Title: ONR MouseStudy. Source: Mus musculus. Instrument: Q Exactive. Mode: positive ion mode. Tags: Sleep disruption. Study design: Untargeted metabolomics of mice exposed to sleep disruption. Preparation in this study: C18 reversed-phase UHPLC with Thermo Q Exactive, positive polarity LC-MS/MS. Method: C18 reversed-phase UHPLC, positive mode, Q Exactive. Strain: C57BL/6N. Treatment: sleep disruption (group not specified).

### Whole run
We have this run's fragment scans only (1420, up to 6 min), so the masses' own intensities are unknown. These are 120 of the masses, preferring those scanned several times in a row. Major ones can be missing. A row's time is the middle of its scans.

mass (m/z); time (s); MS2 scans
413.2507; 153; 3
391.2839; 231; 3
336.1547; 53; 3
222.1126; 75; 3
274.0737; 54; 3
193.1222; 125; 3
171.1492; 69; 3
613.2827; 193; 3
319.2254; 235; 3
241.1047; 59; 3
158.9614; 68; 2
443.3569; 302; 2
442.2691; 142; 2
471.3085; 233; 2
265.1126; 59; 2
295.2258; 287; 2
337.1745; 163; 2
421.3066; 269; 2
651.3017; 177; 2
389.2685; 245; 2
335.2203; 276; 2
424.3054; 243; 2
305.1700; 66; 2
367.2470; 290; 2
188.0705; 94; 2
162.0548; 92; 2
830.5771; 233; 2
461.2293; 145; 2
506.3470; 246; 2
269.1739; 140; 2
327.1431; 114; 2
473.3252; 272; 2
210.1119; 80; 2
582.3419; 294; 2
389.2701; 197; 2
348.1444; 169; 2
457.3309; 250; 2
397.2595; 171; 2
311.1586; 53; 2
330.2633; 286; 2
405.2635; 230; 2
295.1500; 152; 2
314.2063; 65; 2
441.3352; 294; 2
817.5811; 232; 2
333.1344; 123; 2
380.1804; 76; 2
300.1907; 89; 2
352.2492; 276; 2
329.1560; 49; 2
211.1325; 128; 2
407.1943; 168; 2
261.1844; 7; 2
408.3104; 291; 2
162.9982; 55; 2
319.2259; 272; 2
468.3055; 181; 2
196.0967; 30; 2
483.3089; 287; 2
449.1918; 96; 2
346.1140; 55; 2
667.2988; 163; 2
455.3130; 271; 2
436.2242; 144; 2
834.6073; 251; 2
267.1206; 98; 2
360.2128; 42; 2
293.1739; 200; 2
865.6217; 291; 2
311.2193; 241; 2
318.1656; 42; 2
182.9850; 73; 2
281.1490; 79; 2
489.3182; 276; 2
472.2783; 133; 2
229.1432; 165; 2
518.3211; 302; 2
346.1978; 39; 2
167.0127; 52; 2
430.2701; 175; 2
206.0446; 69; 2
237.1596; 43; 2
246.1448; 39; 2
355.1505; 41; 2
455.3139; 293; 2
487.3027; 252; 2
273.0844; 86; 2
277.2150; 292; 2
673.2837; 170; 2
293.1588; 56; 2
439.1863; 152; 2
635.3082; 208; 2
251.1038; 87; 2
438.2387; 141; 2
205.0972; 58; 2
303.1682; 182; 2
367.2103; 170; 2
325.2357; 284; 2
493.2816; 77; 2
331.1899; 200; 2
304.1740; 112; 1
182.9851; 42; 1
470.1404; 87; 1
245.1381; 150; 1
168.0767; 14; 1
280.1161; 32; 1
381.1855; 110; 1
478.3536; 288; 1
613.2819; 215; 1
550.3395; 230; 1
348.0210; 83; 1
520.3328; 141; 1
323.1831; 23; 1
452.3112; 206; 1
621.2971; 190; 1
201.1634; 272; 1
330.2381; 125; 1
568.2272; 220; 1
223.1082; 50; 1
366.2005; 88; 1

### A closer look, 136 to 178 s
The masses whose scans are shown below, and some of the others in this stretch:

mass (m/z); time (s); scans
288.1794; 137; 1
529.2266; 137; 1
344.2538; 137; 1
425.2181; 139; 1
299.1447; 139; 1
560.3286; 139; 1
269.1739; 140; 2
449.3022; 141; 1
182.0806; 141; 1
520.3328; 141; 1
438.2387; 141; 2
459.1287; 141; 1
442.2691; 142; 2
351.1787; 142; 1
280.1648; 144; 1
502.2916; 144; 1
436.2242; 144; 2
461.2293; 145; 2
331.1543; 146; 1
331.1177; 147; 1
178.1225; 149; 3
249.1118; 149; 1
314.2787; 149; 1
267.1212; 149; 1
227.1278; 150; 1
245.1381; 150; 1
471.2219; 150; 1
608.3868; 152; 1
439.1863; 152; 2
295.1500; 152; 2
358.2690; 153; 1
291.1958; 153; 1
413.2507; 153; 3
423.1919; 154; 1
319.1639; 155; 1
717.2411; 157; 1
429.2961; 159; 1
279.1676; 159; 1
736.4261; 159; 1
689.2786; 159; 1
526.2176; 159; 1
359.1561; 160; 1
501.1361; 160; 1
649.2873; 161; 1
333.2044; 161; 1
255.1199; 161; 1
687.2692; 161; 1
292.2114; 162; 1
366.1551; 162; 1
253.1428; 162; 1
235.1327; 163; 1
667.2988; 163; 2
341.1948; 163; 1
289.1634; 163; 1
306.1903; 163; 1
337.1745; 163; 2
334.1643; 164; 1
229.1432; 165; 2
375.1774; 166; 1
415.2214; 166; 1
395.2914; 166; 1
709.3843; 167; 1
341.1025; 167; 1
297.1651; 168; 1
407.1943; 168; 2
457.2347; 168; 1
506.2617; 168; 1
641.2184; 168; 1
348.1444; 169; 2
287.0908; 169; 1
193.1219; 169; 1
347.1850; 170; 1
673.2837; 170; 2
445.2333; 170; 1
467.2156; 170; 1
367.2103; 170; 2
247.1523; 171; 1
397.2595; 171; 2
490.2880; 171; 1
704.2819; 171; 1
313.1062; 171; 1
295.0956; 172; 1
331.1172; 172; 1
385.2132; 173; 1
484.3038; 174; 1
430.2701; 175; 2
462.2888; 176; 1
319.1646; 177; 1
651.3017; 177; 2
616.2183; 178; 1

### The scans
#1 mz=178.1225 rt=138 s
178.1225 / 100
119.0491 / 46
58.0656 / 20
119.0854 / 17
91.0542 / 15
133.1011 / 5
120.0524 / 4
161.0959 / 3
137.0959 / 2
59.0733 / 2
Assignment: The ion is C11H16NO+.
Candidates for C11H16NO [M]+, with the chance of each: 0.08 (3-formylphenyl)methyl-trimethylazanium, C[N+](C)(C)Cc1cccc(C=O)c1 | 0.05 (2-formylphenyl)methyl-trimethylazanium, C[N+](C)(C)Cc1ccccc1C=O | 0.87 other
Peak formulas, by exact mass: 58.0656 = C3H8N+ | 91.0542 = C7H7+ (loss of C4H9NO) | 119.0491 = C8H7O+ (loss of C3H9N) | 119.0854 = C9H11+ (loss of C2H5NO) | 133.1011 = C10H13+ (loss of CH3NO) | 137.0959 = C9H13O+ (loss of C2H3N) | 161.0959 = C11H13O+ (loss of NH3) | 178.1225 = precursor

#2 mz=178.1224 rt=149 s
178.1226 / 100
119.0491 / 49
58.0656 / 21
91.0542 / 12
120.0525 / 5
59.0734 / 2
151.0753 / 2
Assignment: The ion is C11H16NO+. Likely class: Benzene and substituted derivatives.
Candidates for C11H16NO [M]+, with the chance of each: 0.34 (3-formylphenyl)methyl-trimethylazanium, C[N+](C)(C)Cc1cccc(C=O)c1 | 0.27 (2-formylphenyl)methyl-trimethylazanium, C[N+](C)(C)Cc1ccccc1C=O | 0.16 trimethyl(phenacyl)azanium, C[N+](C)(C)CC(=O)c1ccccc1 | 0.04 (4-formylphenyl)methyl-trimethylazanium, C[N+](C)(C)Cc1ccc(C=O)cc1 | 0.19 other
Peak formulas, by exact mass: 58.0656 = C3H8N+ | 91.0542 = C7H7+ (loss of C4H9NO) | 119.0491 = C8H7O+ (loss of C3H9N) | 178.1226 = precursor

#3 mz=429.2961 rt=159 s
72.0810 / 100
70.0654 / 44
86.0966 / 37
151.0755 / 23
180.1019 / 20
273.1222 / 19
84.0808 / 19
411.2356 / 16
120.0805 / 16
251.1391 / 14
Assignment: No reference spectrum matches. No formula scored well. Small ions: 120.0805 C8H10N+, 86.0966 C5H12N+, 84.0808 C5H10N+, 72.0810 C4H10N+, 70.0654 C4H8N+. Possible markers: 120.0805 (phenylalanine immonium), 86.0966 (leucine or isoleucine immonium), 84.0808 (lysine or pipecolate immonium).

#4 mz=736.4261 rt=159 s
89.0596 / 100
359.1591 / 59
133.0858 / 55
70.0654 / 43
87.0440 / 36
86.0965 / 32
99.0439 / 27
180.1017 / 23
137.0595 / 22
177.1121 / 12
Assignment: Best ion formula, uncertain: C32H66NO17+. This scan alone may not settle the call.
Peak formulas, by exact mass: 87.0440 = C4H7O2+ | 89.0596 = C4H9O2+ | 99.0439 = C5H7O2+ | 133.0858 = C6H13O3+ | 137.0595 = C8H9O2+ | 177.1121 = C8H17O4+ | 180.1017 = C10H14NO2+ | 359.1591 = C16H25NO8+•

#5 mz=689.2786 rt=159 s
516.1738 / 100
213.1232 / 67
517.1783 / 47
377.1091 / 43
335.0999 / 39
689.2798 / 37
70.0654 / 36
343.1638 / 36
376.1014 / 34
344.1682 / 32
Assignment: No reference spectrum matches. No formula scored well. Small ions: 70.0654 C4H8N+. Possible markers: 70.0654 (proline immonium).

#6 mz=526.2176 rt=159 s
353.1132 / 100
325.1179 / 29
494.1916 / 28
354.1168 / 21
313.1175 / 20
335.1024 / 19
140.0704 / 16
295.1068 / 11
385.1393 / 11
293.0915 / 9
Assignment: Best ion formula, uncertain: C27H32N3O8+.
Peak formulas, by exact mass: 140.0704 = C7H10NO2+ | 293.0915 = C17H13N2O3+ | 295.1068 = C17H15N2O3+ | 313.1175 = C17H17N2O4+ | 325.1179 = C18H17N2O4+ | 335.1024 = C19H15N2O4+ | 353.1132 = C19H17N2O5+ | 385.1393 = C20H21N2O6+ | 494.1916 = C26H28N3O7+ (loss of CH4O)

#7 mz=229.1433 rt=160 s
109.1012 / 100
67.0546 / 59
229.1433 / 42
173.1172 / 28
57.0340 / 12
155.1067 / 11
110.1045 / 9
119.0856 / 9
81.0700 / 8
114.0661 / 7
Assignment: C12H21O4+; most likely C12H20O4 as [M+H]+. No structure assigned.
Peak formulas, by exact mass: 57.0340 = C3H5O+ | 67.0546 = C5H7+ | 81.0700 = C6H9+ | 109.1012 = C8H13+ | 119.0856 = C9H11+ | 155.1067 = C9H15O2+ (loss of C3H6O2) | 173.1172 = C9H17O3+ (loss of C3H4O) | 229.1433 = precursor

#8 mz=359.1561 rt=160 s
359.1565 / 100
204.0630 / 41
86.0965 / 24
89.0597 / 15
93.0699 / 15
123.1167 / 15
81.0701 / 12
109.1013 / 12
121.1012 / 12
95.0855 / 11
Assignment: Best ion formula, uncertain: C17H24N2NaO5+.
Peak formulas, by exact mass: 81.0701 = C6H9+ | 86.0965 = C5H12N+ | 93.0699 = C7H9+ | 95.0855 = C7H11+ | 109.1013 = C8H13+ | 123.1167 = C9H15+ | 204.0630 = C9H11NNaO3+ | 359.1565 = precursor

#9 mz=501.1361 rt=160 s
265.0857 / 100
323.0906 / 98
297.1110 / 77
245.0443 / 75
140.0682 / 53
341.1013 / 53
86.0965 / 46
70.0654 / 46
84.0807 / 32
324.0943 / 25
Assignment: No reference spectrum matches. No formula scored well. Small ions: 86.0965 C5H12N+, 84.0807 C5H10N+, 70.0654 C4H8N+. Possible markers: 86.0965 (leucine or isoleucine immonium), 84.0807 (lysine or pipecolate immonium), 70.0654 (proline immonium).

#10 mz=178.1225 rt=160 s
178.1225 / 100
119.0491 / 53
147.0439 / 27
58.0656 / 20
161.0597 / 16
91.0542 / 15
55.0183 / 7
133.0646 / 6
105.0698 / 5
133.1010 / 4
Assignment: The ion is C11H16NO+.
Candidates for C11H16NO [M]+, with the chance of each: 0.16 (2-formylphenyl)methyl-trimethylazanium, C[N+](C)(C)Cc1ccccc1C=O | 0.09 trimethyl(phenacyl)azanium, C[N+](C)(C)CC(=O)c1ccccc1 | 0.06 (3-formylphenyl)methyl-trimethylazanium, C[N+](C)(C)Cc1cccc(C=O)c1 | 0.69 other
Peak formulas, by exact mass: 55.0183 = C3H3O+ | 58.0656 = C3H8N+ | 91.0542 = C7H7+ (loss of C4H9NO) | 105.0698 = C8H9+ (loss of C3H7NO) | 119.0491 = C8H7O+ (loss of C3H9N) | 133.0646 = C9H9O+ (loss of C2H7N) | 133.1010 = C10H13+ (loss of CH3NO) | 178.1225 = precursor

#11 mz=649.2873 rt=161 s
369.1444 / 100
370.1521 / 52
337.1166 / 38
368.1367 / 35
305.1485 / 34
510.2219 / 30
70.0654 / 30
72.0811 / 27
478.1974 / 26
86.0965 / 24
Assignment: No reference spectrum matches. No formula scored well. Small ions: 86.0965 C5H12N+, 72.0811 C4H10N+, 70.0654 C4H8N+. Possible markers: 86.0965 (leucine or isoleucine immonium), 70.0654 (proline immonium).

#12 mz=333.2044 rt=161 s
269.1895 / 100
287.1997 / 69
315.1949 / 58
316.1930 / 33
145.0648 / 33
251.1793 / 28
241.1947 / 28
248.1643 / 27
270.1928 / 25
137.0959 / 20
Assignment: C20H29O4+; most likely C20H28O4 as [M+H]+. No structure assigned.
Peak formulas, by exact mass: 137.0959 = C9H13O+ | 145.0648 = C10H9O+ | 241.1947 = C18H25+ (loss of C2H4O4) | 251.1793 = C19H23+ | 269.1895 = C19H25O+ (loss of CH2O2 + H2O) | 287.1997 = C19H27O2+ (loss of CH2O2) | 315.1949 = C20H27O3+ (loss of H2O)

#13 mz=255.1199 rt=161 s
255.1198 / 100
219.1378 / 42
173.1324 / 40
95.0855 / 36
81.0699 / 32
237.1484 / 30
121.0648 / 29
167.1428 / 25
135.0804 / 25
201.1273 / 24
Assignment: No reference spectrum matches. No formula scored well. Small ions: 95.0855 C7H11+, 81.0699 C6H9+.

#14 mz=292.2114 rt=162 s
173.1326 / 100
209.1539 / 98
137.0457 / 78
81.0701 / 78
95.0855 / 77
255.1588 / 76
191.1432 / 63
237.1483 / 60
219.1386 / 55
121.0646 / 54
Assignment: The ion is C14H30NO5+. This scan alone may not settle the call.
Peak formulas, by exact mass: 81.0701 = C6H9+ | 95.0855 = C7H11+ | 121.0646 = C8H9O+ | 173.1326 = C13H17+ | 191.1432 = C13H19O+ | 209.1539 = C13H21O2+

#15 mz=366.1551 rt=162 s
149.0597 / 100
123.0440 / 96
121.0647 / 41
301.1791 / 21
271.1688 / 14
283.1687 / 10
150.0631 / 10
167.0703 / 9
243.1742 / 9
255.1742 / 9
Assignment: C18H24NO7+; most likely C18H20O7 as [M+NH4]+. No structure assigned.
Peak formulas, by exact mass: 121.0647 = C8H9O+ | 123.0440 = C7H7O2+ | 149.0597 = C9H9O2+ | 167.0703 = C9H11O3+

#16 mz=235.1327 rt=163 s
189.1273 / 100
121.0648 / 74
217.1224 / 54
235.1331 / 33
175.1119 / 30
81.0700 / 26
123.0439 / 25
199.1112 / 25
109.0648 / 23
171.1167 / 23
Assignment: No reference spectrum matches. No formula scored well. Losses from the precursor: H2O to 217.1224, 2 H2O to 199.1112, CH2O2 to 189.1273, C2H4O2 to 175.1119. Small ions: 171.1167 C13H15+, 81.0700 C6H9+.

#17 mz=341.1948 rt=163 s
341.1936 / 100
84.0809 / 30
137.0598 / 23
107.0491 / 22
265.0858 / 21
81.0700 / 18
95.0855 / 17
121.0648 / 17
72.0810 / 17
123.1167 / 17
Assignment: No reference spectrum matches. Formula candidates: C19H25N4O2+, score 0.28. Small ions: 123.1167 C9H15+, 95.0855 C7H11+, 84.0809 C5H10N+, 81.0700 C6H9+, 72.0810 C4H10N+. Possible markers: 84.0809 (lysine or pipecolate immonium).

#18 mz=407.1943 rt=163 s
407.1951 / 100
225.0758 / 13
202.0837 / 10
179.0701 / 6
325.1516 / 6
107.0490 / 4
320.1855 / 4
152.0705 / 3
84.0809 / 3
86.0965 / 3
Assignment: C22H28N2NaO4+; most likely C22H28N2O4 as [M+Na]+. No structure assigned. Another ion of the same compound would help confirm this.
Peak formulas, by exact mass: 84.0809 = C5H10N+ | 86.0965 = C5H12N+ | 107.0490 = C7H7O+ | 152.0705 = C8H10NO2+ | 179.0701 = C10H11O3+ | 202.0837 = C10H13NNaO2+ | 225.0758 = C12H12NNaO2+• | 320.1855 = C18H26NO4+ (loss of C4H2NNa) | 325.1516 = C17H22N2NaO3+ (loss of C5H6O) | 407.1951 = precursor

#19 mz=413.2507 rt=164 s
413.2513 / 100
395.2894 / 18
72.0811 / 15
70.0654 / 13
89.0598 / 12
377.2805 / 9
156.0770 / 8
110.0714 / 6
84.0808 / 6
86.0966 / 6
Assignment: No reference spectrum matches. No formula scored well. Small ions: 89.0598 C4H9O2+, 86.0966 C5H12N+, 84.0808 C5H10N+, 72.0811 C4H10N+, 70.0654 C4H8N+. Possible markers: 89.0598 (polyethylene glycol unit), 86.0966 (leucine or isoleucine immonium), 84.0808 (lysine or pipecolate immonium).

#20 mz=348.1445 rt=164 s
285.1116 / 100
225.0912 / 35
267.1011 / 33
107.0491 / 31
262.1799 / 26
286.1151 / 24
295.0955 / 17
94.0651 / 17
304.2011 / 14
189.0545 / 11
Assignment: C18H22NO6+; most likely C18H18O6 as [M+NH4]+. No structure assigned.
Peak formulas, by exact mass: 107.0491 = C7H7O+ | 189.0545 = C11H9O3+ | 225.0912 = C15H13O2+ | 267.1011 = C17H15O3+ | 285.1116 = C17H17O4+ (loss of CH5NO2) | 295.0955 = C18H15O4+ (loss of 2 H2O + NH3)

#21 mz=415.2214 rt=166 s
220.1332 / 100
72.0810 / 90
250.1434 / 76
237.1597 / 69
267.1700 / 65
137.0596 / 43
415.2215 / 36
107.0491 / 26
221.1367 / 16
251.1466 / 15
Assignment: C23H31N2O5+; most likely C23H30N2O5 as [M+H]+. No structure assigned. Likely class: Phenols.
Candidates for C23H30N2O5 [M+H]+, with the chance of each: 0.21 COc1cc(CCC(=O)NCCCCNC(=O)CCc2ccc(O)cc2)ccc1O (in silico) | 0.79 other
Peak formulas, by exact mass: 72.0810 = C4H10N+ | 107.0491 = C7H7O+ | 137.0596 = C8H9O2+ | 220.1332 = C13H18NO2+ | 237.1597 = C13H21N2O2+ | 250.1434 = C14H20NO3+ | 267.1700 = C14H23N2O3+ | 415.2215 = precursor

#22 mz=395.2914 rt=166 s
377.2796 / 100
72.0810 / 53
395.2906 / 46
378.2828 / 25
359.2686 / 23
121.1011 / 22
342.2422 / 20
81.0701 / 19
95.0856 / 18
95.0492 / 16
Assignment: C22H39N2O4+; most likely C22H38N2O4 as [M+H]+. No structure assigned.
Peak formulas, by exact mass: 72.0810 = C4H10N+ | 81.0701 = C6H9+ | 95.0492 = C6H7O+ | 95.0856 = C7H11+ | 342.2422 = C22H32NO2+ (loss of 2 H2O + NH3) | 359.2686 = C22H35N2O2+ (loss of 2 H2O) | 377.2796 = C22H37N2O3+ (loss of H2O) | 395.2906 = precursor

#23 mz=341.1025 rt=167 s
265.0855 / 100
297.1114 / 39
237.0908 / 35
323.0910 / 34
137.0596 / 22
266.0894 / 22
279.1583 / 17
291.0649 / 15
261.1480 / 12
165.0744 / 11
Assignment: C19H17O6+; most likely C19H16O6 as [M+H]+. No structure assigned.
Peak formulas, by exact mass: 137.0596 = C8H9O2+ | 237.0908 = C16H13O2+ | 265.0855 = C17H13O3+ (loss of C2H4O3) | 291.0649 = C18H11O4+ | 297.1114 = C18H17O4+ (loss of CO2) | 323.0910 = C19H15O5+ (loss of H2O)

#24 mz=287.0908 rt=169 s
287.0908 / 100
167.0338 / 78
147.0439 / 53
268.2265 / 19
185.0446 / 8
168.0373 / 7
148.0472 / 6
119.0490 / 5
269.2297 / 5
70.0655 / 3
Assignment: Tentative: Sakuranetin (C16H14O5, [M+H]+), COc1cc(O)c2c(c1)OC(c1ccc(O)cc1)CC2=O, or a close isomer. Compound class: Flavonoids.
Peak formulas, by exact mass: 119.0490 = C8H7O+ | 147.0439 = C9H7O2+ | 167.0338 = C8H7O4+ | 287.0908 = precursor

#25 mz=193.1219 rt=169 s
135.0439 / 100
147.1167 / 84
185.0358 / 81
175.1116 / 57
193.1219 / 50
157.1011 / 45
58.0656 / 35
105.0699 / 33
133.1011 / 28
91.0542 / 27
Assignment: The ion is C12H17O2+.
Peak formulas, by exact mass: 91.0542 = C7H7+ | 105.0699 = C8H9+ (loss of C4H8O2) | 133.1011 = C10H13+ (loss of C2H4O2) | 135.0439 = C8H7O2+ (loss of C4H10) | 147.1167 = C11H15+ (loss of CH2O2) | 157.1011 = C12H13+ (loss of 2 H2O) | 175.1116 = C12H15O+ (loss of H2O) | 193.1219 = precursor

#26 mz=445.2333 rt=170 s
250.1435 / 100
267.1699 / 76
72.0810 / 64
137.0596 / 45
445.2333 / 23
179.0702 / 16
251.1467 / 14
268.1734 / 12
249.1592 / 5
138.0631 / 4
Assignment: Tentatively JBIR-94, COc1cc(CCC(=O)NCCCCNC(=O)CCc2ccc(O)c(OC)c2)ccc1O (C24H32N2O6, [M+H]+).
Candidates for C24H32N2O6 [M+H]+, with the chance of each: 0.70 JBIR-94, COc1cc(CCC(=O)NCCCCNC(=O)CCc2ccc(O)c(OC)c2)ccc1O | 0.30 other
Peak formulas, by exact mass: 72.0810 = C4H10N+ | 137.0596 = C8H9O2+ | 179.0702 = C10H11O3+ | 249.1592 = C14H21N2O2+ | 250.1435 = C14H20NO3+ | 267.1699 = C14H23N2O3+ | 445.2333 = precursor

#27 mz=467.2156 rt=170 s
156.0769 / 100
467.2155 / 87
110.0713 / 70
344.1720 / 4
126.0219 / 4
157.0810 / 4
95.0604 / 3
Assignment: Comes out with scan 26, and the two masses fit one molecule, C24H32N2O6, as [M+H]+ there and [M+Na]+ here. So this ion is probably C24H32N2NaO6+.

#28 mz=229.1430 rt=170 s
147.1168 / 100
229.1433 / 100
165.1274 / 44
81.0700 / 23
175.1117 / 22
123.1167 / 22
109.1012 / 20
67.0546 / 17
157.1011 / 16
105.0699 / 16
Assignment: The ion is C12H21O4+.
Peak formulas, by exact mass: 67.0546 = C5H7+ | 81.0700 = C6H9+ | 105.0699 = C8H9+ | 109.1012 = C8H13+ | 123.1167 = C9H15+ | 147.1168 = C11H15+ | 157.1011 = C12H13+ | 165.1274 = C11H17O+ (loss of CH2O2 + H2O) | 175.1117 = C12H15O+ (loss of 3 H2O) | 229.1433 = precursor

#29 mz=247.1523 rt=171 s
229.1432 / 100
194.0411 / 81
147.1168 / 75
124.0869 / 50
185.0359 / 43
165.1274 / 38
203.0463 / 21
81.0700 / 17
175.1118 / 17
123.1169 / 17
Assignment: C12H23O5+; most likely C12H22O5 as [M+H]+. No structure assigned.
Peak formulas, by exact mass: 81.0700 = C6H9+ | 123.1169 = C9H15+ | 147.1168 = C11H15+ | 165.1274 = C11H17O+ | 175.1118 = C12H15O+ | 229.1432 = C12H21O4+ (loss of H2O)

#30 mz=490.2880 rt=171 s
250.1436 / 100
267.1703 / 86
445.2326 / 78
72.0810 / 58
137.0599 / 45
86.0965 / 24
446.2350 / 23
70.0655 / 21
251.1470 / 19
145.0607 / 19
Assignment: Best ion formula, uncertain: C26H40N3O6+.
Peak formulas, by exact mass: 70.0655 = C4H8N+ | 72.0810 = C4H10N+ | 86.0965 = C5H12N+ | 137.0599 = C8H9O2+ | 145.0607 = C5H9N2O3+ | 250.1436 = C14H20NO3+ | 267.1703 = C14H23N2O3+ | 445.2326 = C24H33N2O6+ (loss of C2H7N)

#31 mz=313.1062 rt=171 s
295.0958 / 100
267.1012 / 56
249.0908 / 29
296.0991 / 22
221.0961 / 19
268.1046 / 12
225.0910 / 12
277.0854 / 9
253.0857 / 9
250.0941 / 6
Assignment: Appears at about the same time as scan 20, and the two masses fit one molecule, C18H18O6, as [M+NH4]+ there and [M+H-H2O]+ here. So this ion is probably C18H17O5+.
Peak formulas, by exact mass: 221.0961 = C16H13O+ (loss of C2H4O4) | 225.0910 = C15H13O2+ (loss of C3H4O3) | 249.0908 = C17H13O2+ (loss of CH2O2 + H2O) | 253.0857 = C16H13O3+ (loss of C2H4O2) | 267.1012 = C17H15O3+ (loss of CH2O2) | 277.0854 = C18H13O3+ (loss of 2 H2O) | 295.0958 = C18H15O4+ (loss of H2O)

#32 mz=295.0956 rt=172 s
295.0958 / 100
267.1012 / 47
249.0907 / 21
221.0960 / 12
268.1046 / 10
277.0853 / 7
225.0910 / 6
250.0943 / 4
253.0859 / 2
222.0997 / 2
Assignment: Appears at about the same time as scan 20, and together they fit one molecule, C18H18O6, as [M+NH4]+ there and [M+H-2H2O]+ here. The ion is then C18H15O4+.
Peak formulas, by exact mass: 221.0960 = C16H13O+ (loss of C2H2O3) | 225.0910 = C15H13O2+ (loss of C3H2O2) | 249.0907 = C17H13O2+ (loss of CH2O2) | 253.0859 = C16H13O3+ (loss of C2H2O) | 267.1012 = C17H15O3+ (loss of CO) | 277.0853 = C18H13O3+ (loss of H2O) | 295.0958 = precursor

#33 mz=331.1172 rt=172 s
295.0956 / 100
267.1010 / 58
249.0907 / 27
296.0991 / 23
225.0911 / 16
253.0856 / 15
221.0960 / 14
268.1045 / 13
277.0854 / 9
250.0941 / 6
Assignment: Appears at about the same time as scan 20, and together they fit one molecule, C18H18O6, as [M+NH4]+ there and [M+H]+ here. So this ion is probably C18H19O6+.
Candidates for C18H18O6 [M+H]+, with the chance of each: 0.26 O=C(O)CCc1ccc(O)c(-c2cc(CCC(=O)O)ccc2O)c1 | 0.08 O=C(O)CCc1ccc(Oc2cc(CCC(=O)O)ccc2O)cc1 | 0.66 other
Peak formulas, by exact mass: 221.0960 = C16H13O+ | 225.0911 = C15H13O2+ | 249.0907 = C17H13O2+ | 253.0856 = C16H13O3+ (loss of C2H6O3) | 267.1010 = C17H15O3+ (loss of CH2O2 + H2O) | 277.0854 = C18H13O3+ (loss of 3 H2O) | 295.0956 = C18H15O4+ (loss of 2 H2O)

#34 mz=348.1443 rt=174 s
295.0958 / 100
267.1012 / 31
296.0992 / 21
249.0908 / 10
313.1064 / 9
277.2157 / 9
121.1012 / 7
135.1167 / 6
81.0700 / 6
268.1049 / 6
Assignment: C18H22NO6+; most likely C18H18O6 as [M+NH4]+. No structure assigned.
Candidates for C18H18O6 [M+NH4]+, with the chance of each: 0.21 O=C(O)CCc1ccc(O)c(-c2cc(CCC(=O)O)ccc2O)c1 | 0.05 2,2-bis(3-hydroxyphenyl)hexanedioic acid, O=C(O)CCCC(C(=O)O)(c1cccc(O)c1)c1cccc(O)c1 | 0.74 other
Peak formulas, by exact mass: 81.0700 = C6H9+ | 135.1167 = C10H15+ | 249.0908 = C17H13O2+ | 267.1012 = C17H15O3+ | 295.0958 = C18H15O4+ (loss of 2 H2O + NH3) | 313.1064 = C18H17O5+ (loss of H2O + NH3)

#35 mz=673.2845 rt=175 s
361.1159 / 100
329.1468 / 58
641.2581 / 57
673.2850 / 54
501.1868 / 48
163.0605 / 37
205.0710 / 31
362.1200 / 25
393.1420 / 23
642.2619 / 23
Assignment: C34H42N4NaO9+; most likely C34H42N4O9 as [M+Na]+. No structure assigned.
Candidates for C34H42N4O9 [M+Na]+, with the chance of each: 0.10 COC(=O)C1C(=O)c2c([nH]c(CC3NC(=O)C(C)=C3CCO)c2C)C1c1[nH]c(CC2NC(=O)C(CCO)=C2C)c(C)c1CCC(=O)O (in silico) | 0.90 other
Peak formulas, by exact mass: 641.2581 = C33H38N4NaO8+ (loss of CH4O) | 673.2850 = precursor

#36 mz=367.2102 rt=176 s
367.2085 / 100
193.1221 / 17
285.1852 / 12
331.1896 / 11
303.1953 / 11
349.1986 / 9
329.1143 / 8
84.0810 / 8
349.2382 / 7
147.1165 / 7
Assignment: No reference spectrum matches. No formula scored well. Losses from the precursor: H2O to 349.1986, 2 H2O to 331.1896, CH2O2 + H2O to 303.1953. Small ions: 147.1165 C11H15+, 84.0810 C5H10N+. Possible markers: 84.0810 (lysine or pipecolate immonium).

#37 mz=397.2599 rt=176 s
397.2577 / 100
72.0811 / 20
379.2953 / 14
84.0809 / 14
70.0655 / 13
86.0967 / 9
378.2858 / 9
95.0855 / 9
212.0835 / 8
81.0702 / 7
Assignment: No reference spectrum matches. No formula scored well. Small ions: 95.0855 C7H11+, 86.0967 C5H12N+, 84.0809 C5H10N+, 81.0702 C6H9+, 72.0811 C4H10N+, 70.0655 C4H8N+. Possible markers: 86.0967 (leucine or isoleucine immonium), 84.0809 (lysine or pipecolate immonium), 70.0655 (proline immonium).

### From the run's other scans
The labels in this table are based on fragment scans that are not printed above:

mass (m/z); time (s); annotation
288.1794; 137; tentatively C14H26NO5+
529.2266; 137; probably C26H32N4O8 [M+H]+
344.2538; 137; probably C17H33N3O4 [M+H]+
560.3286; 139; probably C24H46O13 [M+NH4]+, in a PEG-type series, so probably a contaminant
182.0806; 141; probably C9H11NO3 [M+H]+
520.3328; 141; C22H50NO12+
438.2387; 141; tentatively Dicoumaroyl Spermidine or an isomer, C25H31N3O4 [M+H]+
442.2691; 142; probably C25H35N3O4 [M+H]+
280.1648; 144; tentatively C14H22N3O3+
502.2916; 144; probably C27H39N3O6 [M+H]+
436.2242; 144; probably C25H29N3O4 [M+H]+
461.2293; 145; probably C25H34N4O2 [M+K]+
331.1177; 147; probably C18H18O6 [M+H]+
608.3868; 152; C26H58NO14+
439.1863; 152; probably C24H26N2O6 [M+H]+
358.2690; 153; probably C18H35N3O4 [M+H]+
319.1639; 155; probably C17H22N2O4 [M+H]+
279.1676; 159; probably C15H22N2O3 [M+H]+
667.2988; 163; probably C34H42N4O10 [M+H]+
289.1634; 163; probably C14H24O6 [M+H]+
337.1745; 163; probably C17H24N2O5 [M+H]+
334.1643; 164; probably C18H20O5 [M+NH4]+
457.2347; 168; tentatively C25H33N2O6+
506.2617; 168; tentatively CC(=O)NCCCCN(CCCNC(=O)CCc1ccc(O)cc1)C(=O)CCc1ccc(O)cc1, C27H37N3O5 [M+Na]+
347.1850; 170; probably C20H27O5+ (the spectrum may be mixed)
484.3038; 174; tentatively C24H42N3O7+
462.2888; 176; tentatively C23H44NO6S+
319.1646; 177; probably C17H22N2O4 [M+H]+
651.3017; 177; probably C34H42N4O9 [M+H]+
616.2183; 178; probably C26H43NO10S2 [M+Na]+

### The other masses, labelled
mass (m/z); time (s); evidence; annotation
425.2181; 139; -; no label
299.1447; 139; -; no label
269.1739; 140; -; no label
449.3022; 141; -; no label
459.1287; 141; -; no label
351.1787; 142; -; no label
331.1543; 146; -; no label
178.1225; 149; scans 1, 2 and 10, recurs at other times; C11H16NO+ (perhaps background, or a peak's tail)
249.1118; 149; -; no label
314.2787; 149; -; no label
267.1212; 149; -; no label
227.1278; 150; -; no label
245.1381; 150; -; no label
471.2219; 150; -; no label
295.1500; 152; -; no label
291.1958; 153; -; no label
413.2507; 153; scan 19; no label
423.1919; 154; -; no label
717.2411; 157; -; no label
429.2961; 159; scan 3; no label
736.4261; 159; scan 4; tentatively C32H66NO17+
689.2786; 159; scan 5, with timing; probably [M+Na]+ of the molecule that gives 667.2988 (C34H42N4O10)
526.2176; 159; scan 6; tentatively C27H32N3O8+
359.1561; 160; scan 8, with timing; probably [M+Na]+ of the molecule that gives 337.1745 (C17H24N2O5)
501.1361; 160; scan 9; no label
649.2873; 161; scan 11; no label
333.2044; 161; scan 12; probably C20H28O4 [M+H]+
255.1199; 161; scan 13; no label
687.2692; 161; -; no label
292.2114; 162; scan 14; probably C14H30NO5+
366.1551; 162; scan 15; probably C18H20O7 [M+NH4]+
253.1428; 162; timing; probably [M+H-2H2O]+ of the molecule that gives 289.1634 (C14H24O6)
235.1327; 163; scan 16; no label
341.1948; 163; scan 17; no label
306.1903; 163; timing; probably [M+NH4]+ of the molecule that gives 289.1634 (C14H24O6)
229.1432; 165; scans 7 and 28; probably C12H20O4 [M+H]+
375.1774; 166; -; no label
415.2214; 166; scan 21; probably C23H30N2O5 [M+H]+
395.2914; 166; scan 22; probably C22H38N2O4 [M+H]+
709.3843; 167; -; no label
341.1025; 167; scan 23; probably C19H16O6 [M+H]+
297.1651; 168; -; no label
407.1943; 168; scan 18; probably C22H28N2O4 [M+Na]+
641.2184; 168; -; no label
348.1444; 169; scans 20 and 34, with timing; probably [M+NH4]+ of the molecule that gives 331.1172 (C18H18O6)
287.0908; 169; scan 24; tentatively Sakuranetin or an isomer, C16H14O5 [M+H]+
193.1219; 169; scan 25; C12H17O2+
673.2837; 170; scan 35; probably C34H42N4O9 [M+Na]+
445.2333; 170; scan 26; tentatively JBIR-94, C24H32N2O6 [M+H]+
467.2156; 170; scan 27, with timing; probably [M+Na]+ of the molecule that gives 445.2333 (tentatively JBIR-94)
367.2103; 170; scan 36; no label
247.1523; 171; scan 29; probably C12H22O5 [M+H]+
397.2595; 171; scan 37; no label
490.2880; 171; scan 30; tentatively C26H40N3O6+
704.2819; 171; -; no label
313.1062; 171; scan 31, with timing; probably [M+H-H2O]+ of the molecule that gives 331.1172 (C18H18O6)
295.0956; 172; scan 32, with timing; probably [M+H-2H2O]+ of the molecule that gives 331.1172 (C18H18O6)
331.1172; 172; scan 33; probably C18H18O6 [M+H]+
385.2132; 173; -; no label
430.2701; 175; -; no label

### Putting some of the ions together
- At 163 s, 2 masses probably come from one molecule, C34H42N4O10: 667.2988 [M+H]+ and 689.2786 [M+Na]+.
- At 163 s, 3 masses probably come from one molecule, C14H24O6: 289.1634 [M+H]+, 306.1903 [M+NH4]+ and 253.1428 [M+H-2H2O]+.
- At 163 s, 2 masses probably come from one molecule, C17H24N2O5: 337.1745 [M+H]+ and 359.1561 [M+Na]+.
- At 170 s, 2 masses probably come from one molecule, tentatively JBIR-94 (C24H32N2O6): 445.2333 [M+H]+ and 467.2156 [M+Na]+.
- At 172 s, 4 masses probably come from one molecule, C18H18O6: 331.1172 [M+H]+, 348.1444 [M+NH4]+, 313.1062 [M+H-H2O]+ and 295.0956 [M+H-2H2O]+.